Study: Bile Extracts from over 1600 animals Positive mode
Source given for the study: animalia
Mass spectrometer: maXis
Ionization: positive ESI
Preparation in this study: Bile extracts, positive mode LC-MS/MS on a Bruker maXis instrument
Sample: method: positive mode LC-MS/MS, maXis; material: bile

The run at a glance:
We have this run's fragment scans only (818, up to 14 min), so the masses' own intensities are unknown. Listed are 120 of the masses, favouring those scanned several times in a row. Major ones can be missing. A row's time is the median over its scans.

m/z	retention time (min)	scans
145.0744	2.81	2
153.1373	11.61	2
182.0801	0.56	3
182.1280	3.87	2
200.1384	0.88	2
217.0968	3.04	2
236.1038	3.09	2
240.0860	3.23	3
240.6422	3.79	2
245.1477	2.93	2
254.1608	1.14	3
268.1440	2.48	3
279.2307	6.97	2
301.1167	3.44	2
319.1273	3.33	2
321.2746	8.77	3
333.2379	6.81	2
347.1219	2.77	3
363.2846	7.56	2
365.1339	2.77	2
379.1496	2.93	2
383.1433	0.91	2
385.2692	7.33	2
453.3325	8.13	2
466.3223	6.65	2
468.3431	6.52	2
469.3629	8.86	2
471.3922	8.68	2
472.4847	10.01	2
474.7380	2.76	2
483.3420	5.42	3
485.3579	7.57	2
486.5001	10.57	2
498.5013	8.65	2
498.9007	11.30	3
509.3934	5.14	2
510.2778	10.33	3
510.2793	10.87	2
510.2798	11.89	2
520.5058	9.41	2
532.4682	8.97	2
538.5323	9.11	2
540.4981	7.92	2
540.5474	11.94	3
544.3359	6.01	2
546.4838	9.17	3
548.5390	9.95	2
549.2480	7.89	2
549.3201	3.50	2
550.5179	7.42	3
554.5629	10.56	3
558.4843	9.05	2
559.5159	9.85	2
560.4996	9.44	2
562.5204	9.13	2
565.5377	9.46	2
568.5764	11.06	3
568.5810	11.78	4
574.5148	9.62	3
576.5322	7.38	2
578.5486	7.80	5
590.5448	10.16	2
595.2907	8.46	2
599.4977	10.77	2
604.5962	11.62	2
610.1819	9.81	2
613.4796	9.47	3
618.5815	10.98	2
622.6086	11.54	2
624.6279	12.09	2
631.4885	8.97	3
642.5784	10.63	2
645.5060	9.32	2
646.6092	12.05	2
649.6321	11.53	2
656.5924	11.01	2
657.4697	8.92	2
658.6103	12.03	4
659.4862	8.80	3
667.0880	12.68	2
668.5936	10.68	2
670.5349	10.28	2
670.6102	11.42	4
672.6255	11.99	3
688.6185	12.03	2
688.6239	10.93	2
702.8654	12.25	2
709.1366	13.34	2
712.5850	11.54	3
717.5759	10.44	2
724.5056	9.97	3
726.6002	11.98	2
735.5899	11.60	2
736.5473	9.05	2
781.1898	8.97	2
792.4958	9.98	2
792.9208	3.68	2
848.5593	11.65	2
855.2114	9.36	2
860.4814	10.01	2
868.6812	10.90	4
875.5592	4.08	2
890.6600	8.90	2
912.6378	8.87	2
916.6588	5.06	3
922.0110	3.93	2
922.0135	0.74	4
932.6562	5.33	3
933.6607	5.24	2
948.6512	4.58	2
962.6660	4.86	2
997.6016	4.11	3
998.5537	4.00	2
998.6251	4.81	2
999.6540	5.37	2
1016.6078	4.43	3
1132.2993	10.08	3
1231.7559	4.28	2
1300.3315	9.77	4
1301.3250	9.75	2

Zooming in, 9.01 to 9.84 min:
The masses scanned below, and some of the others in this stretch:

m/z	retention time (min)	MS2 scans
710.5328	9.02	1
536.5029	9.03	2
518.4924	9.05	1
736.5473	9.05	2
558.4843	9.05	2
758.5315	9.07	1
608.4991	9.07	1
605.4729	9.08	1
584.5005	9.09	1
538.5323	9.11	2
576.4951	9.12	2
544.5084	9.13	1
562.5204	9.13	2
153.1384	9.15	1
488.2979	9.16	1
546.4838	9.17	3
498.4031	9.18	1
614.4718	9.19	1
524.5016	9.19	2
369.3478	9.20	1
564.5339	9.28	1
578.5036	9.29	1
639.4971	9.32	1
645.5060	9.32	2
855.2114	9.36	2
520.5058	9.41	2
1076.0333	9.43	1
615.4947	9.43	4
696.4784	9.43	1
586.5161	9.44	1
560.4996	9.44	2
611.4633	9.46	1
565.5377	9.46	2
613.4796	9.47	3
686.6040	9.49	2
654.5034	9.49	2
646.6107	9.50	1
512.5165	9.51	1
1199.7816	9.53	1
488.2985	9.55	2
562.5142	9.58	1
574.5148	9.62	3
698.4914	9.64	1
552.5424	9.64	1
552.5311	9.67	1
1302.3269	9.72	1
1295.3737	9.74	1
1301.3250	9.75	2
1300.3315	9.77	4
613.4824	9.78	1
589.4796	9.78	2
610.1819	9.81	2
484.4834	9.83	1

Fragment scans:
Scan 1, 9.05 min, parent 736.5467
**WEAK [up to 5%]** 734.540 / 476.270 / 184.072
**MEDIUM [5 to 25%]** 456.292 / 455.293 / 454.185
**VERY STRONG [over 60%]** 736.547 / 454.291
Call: C44H75NNaO6+; most likely C44H75NO6 as [M+Na]+. No structure assigned. Estimated probability 0.94. Class: Steroids and steroid derivatives.
Candidates for C44H75NO6 [M+Na]+, with the chance of each:
- 8% CCCCCCCCC=CCCCCCCCC(=O)OC1CCC2(C)C(CCC3C2CC(O)C2(C)C(C(C)CCC(=O)NCC(=O)O)CCC32)C1 (in silico)
- 5% CCCCCCCCC=CCCCCCCCC(=O)OC1CC2C(CCC3CC(O)CCC32C)C2CCC(C(C)CCC(=O)NCC(=O)O)C12C (in silico)
- 3% CCCCCCCCC=CCCCCCCCC(=O)OC1CC2CC(O)CCC2(C)C2CCC3(C)C(C(C)CCC(=O)NCC(=O)O)CCC3C12 (in silico)
- 84% something else

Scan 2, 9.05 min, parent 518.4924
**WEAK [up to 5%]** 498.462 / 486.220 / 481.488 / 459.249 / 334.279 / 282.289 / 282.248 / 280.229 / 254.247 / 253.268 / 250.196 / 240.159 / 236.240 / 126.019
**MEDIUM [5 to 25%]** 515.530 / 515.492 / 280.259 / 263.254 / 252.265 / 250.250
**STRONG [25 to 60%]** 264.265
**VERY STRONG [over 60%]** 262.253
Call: Level 3: Cer 34:2;O2 | C34H65NO3 | [M+H-H2O]+. Only the total of carbons and double bonds is known.
Annotated peaks:
- 264.265 C18H34N+
- 262.253 C18H32N+
- 250.250 C17H32N+

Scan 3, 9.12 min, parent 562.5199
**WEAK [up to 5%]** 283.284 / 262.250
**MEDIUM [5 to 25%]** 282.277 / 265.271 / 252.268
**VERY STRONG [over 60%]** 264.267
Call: Lipid: Cer 18:1;O2/18:2 (C36H67NO3, [M+H]+).
Annotated peaks:
- 282.277 C18H36NO+
- 264.267 C18H34N+
- 262.250 C18H32N+
- 252.268 C17H34N+

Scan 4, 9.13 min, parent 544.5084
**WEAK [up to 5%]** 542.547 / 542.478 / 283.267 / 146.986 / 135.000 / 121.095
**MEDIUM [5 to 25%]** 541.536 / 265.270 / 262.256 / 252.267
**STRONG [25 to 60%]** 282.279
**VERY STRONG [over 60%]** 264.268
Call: Appears at about the same time as scan 3, and together they fit one molecule, C36H67NO3, as [M+H]+ there and [M+H-H2O]+ here. Lipid: Cer 18:1;O2/18:2 (C36H67NO3, [M+H-H2O]+). Double-bond positions are not determined.
Annotated peaks:
- 282.279 C18H36NO+
- 264.268 C18H34N+
- 252.267 C17H34N+

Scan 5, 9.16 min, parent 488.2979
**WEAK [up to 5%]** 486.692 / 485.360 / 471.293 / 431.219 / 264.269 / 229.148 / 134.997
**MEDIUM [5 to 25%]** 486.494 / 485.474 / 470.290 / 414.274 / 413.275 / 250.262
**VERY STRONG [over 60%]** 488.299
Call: Tentative composition C26H43NNaO6+. A better scan would help confirm this.

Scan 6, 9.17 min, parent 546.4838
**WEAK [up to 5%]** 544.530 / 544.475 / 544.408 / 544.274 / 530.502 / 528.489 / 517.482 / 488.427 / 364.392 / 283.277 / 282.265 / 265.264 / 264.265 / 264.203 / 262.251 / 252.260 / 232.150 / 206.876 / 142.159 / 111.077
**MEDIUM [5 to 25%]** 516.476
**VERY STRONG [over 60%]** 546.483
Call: Lipid Cer 33:1;O2 (C33H65NO3, [M+Na]+); chains and positions are not fixed. Another ion of the same compound would help confirm this. Estimated probability 0.92.
Annotated peaks:
- 546.483 precursor
- 516.476 C32H63NNaO2+ (CH2O lost)
- 364.392 C25H50N+ (C8H15NaO3 lost)
- 142.159 C9H20N+
- 111.077 C5H12NaO+

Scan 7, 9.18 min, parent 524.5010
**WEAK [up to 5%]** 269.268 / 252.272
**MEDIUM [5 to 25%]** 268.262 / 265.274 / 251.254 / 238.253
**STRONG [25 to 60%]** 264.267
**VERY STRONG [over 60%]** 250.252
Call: Elutes with scan 6, and together they fit one molecule, C33H65NO3, as [M+Na]+ there and [M+H]+ here. The ion is then C33H66NO3+.
Annotated peaks:
- 268.262 C17H34NO+
- 264.267 C18H34N+
- 250.252 C17H32N+
- 238.253 C16H32N+

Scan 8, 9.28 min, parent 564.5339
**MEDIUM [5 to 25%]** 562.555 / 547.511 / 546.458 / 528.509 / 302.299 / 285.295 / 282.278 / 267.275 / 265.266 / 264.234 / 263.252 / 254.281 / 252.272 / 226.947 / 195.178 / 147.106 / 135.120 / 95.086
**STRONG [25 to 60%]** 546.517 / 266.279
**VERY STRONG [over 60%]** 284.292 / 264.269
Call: Lipid: Cer 18:1;O2/18:1 (C36H69NO3, [M+H]+).
Annotated peaks:
- 546.517 C36H68NO2+ (H2O lost)
- 528.509 C36H66NO+ (2 H2O lost)
- 284.292 C18H38NO+
- 282.278 C18H36NO+
- 264.269 C18H34N+
- 254.281 C17H36N+
- 95.086 C7H11+

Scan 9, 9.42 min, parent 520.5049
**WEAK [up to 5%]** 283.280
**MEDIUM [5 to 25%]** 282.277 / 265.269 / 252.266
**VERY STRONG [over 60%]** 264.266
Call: Composition C34H66NO2+; not identified further. Estimated probability 1.00. Class: Sphingolipids.
Annotated peaks:
- 282.277 C18H36NO+
- 264.266 C18H34N+
- 252.266 C17H34N+

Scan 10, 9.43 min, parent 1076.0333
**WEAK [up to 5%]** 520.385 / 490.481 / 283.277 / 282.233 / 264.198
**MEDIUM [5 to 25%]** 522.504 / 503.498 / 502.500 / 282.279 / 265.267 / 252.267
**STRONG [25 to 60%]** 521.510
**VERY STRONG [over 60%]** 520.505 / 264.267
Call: Composition C68H135N2O6+; not identified further. Much of the strong signal is not assigned to this ion.

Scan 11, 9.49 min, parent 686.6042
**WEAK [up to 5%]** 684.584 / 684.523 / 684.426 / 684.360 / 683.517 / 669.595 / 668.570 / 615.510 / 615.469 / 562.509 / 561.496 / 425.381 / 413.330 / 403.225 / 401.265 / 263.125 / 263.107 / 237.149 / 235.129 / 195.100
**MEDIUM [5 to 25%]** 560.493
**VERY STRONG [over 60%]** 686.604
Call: Reads as inorganic or metal-containing ion. A better scan would help confirm this. Estimated probability 0.78.

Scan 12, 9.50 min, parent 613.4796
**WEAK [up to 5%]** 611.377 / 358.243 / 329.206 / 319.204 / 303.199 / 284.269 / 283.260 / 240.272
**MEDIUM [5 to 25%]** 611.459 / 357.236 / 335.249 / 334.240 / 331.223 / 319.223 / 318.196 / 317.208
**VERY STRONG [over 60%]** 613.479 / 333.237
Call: Tentative composition C37H66NaO5+. A better scan would help confirm this. Estimated probability 0.68.
Annotated peaks:
- 613.479 precursor
- 357.236 C21H34NaO3+
- 333.237 C19H34NaO3+
- 283.260 C18H35O2+

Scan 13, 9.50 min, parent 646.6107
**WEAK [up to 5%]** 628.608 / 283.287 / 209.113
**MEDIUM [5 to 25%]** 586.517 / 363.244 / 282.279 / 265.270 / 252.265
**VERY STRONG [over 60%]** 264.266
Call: Lipid: Cer 18:1;O2/24:2 (C42H79NO3, [M+H]+).
Annotated peaks:
- 282.279 C18H36NO+
- 264.266 C18H34N+
- 252.265 C17H34N+

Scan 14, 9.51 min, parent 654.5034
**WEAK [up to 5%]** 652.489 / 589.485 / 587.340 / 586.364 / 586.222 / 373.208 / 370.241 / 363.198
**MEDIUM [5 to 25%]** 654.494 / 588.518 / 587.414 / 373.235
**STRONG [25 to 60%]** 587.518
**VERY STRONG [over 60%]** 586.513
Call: Reads as inorganic or metal-containing ion. Estimated probability 0.80.

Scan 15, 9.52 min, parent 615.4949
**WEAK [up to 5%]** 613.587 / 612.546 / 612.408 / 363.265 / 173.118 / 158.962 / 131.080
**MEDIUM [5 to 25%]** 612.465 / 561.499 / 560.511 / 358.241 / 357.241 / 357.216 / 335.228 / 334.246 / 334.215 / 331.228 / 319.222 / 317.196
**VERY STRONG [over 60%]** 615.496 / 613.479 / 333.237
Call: Tentative composition C39H67O5+.

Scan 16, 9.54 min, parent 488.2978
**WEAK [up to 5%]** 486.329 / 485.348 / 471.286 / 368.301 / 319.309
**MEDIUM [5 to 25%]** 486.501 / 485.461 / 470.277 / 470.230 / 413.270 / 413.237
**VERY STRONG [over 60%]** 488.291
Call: [M+Na]+ of C26H43NO6; a weak lead is glycocholic acid, CC(CCC(=O)NCC(=O)O)C1CCC2C3C(O)CC4CC(O)CCC4(C)C3CC(O)C12C or something close to it.

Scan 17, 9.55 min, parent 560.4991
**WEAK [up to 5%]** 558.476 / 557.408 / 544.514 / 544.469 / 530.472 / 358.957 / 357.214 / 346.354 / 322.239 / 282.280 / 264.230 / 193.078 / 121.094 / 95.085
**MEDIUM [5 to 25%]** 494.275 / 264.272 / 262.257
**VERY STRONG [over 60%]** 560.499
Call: Composition C34H67NNaO3+; not identified further. Another ion of the same compound would help confirm this.

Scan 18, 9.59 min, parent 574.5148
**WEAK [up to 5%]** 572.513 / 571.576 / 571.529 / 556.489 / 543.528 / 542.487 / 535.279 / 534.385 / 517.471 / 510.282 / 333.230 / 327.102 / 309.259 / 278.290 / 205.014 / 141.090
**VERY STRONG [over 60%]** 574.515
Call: Composition C35H69NNaO3+; not identified further. Another ion of the same compound would help confirm this.

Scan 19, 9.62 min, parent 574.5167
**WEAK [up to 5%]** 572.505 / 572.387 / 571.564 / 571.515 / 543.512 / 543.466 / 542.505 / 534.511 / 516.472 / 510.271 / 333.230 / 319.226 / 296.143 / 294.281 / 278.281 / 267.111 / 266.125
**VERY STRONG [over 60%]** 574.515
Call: Composition C35H69NNaO3+; not identified further. Another ion of the same compound would help confirm this.

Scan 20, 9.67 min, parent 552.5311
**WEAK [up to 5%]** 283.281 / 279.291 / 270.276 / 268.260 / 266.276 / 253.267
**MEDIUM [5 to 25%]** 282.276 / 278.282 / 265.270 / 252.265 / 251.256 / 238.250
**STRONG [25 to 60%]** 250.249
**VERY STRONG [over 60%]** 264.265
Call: ceramide; Cer 18:1;O2/17:0; C35H69NO3; [M+H]+.
Annotated peaks:
- 282.276 C18H36NO+
- 278.282 C19H36N+
- 264.265 C18H34N+
- 252.265 C17H34N+
- 238.250 C16H32N+

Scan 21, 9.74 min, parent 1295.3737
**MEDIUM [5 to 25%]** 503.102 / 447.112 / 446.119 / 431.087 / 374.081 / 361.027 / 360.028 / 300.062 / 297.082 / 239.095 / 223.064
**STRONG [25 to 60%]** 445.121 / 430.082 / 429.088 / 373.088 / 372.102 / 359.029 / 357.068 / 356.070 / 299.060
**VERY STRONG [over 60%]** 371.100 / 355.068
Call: Reads as siloxane background ion. Estimated probability 0.95.

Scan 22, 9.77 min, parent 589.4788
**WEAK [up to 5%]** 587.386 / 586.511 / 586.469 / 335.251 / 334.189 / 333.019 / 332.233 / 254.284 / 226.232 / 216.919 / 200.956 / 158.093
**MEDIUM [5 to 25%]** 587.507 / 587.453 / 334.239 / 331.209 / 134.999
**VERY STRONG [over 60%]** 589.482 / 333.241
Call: Composition C35H66NaO5+; not identified further. A better scan would help confirm this.

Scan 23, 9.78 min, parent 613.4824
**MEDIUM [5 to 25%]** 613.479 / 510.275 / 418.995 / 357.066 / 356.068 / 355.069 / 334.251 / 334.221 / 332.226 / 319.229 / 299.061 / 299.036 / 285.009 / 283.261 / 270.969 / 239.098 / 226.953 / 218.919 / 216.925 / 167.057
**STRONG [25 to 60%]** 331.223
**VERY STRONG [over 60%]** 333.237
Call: Tentative composition C39H65O5+. Much of the strong signal is not assigned to this ion.

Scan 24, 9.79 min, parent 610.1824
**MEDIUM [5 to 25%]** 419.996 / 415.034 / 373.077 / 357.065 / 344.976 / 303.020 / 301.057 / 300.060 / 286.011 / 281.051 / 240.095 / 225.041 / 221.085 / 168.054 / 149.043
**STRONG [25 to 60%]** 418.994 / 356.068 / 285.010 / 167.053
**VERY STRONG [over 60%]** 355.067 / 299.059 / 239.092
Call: Reads as siloxane background ion. Estimated probability 0.95.

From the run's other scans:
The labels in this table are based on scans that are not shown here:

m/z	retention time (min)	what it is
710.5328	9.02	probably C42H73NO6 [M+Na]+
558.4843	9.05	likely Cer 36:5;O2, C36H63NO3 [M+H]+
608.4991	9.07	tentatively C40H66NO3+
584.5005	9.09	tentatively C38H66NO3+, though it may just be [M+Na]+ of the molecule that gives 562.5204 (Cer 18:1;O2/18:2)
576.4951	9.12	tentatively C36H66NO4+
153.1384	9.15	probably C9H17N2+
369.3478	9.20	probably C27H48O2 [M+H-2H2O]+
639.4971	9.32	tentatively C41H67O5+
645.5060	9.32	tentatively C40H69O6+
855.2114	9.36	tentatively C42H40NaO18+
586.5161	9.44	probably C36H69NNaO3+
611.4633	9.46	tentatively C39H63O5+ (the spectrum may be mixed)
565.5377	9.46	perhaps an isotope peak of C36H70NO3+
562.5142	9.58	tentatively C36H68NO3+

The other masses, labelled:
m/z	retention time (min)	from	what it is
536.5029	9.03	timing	probably [M+H]+ of the molecule that gives 518.4924 (Cer 34:2;O2)
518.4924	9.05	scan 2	Cer 34:2;O2, C34H65NO3 [M+H-H2O]+
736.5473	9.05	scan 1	probably C44H75NO6 [M+Na]+
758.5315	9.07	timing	probably [M+2Na-H]+ of the molecule that gives 736.5473 (C44H75NO6)
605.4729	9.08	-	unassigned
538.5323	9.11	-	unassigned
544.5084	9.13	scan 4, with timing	probably [M+H-H2O]+ of the molecule that gives 562.5204 (Cer 18:1;O2/18:2)
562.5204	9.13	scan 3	Cer 18:1;O2/18:2, C36H67NO3 [M+H]+
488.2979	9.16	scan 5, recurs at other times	tentatively C26H43NNaO6+ (perhaps background, or a peak's tail)
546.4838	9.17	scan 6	likely Cer 33:1;O2, C33H65NO3 [M+Na]+
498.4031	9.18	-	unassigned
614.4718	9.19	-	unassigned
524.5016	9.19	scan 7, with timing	probably [M+H]+ of the molecule that gives 546.4838 (likely Cer 33:1;O2)
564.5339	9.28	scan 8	Cer 18:1;O2/18:1, C36H69NO3 [M+H]+
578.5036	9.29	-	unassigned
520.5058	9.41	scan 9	C34H66NO2+
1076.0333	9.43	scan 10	probably C68H135N2O6+ (the spectrum may be mixed)
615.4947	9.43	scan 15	tentatively C39H67O5+
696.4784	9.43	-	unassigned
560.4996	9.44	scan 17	probably C34H67NNaO3+
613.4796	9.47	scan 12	tentatively C37H66NaO5+
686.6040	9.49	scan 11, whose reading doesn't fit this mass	unassigned
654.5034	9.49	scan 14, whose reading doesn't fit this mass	unassigned
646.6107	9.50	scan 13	Cer 18:1;O2/24:2, C42H79NO3 [M+H]+
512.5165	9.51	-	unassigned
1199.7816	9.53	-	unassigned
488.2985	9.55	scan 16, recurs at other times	tentatively glycocholic acid or an isomer, C26H43NO6 [M+Na]+ (perhaps background, or a peak's tail)
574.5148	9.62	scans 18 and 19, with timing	probably [M+Na]+ of the molecule that gives 552.5311 (Cer 18:1;O2/17:0)
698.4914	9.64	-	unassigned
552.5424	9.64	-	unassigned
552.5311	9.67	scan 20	Cer 18:1;O2/17:0, C35H69NO3 [M+H]+
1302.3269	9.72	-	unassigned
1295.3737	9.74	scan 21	probably a siloxane background ion
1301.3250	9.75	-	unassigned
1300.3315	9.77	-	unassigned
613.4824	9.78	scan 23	tentatively C39H65O5+ (the spectrum may be mixed)
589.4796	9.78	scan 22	probably C35H66NaO5+
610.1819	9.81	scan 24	probably a siloxane background ion
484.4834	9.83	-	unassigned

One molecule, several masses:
- At 9.05 min, 2 masses probably come from one molecule, Cer 34:2;O2 (C34H65NO3): 518.4924 [M+H-H2O]+ and 536.5029 [M+H]+.
- At 9.05 min, 2 masses probably come from one molecule, C44H75NO6: 736.5473 [M+Na]+ and 758.5315 [M+2Na-H]+.
- At 9.13 min, 2 masses probably come from one molecule, Cer 18:1;O2/18:2 (C36H67NO3): 562.5204 [M+H]+ and 544.5084 [M+H-H2O]+.
- At 9.17 min, 2 masses probably come from one molecule, likely Cer 33:1;O2 (C33H65NO3): 546.4838 [M+Na]+ and 524.5016 [M+H]+.
- At 9.67 min, 2 masses probably come from one molecule, Cer 18:1;O2/17:0 (C35H69NO3): 552.5311 [M+H]+ and 574.5148 [M+Na]+.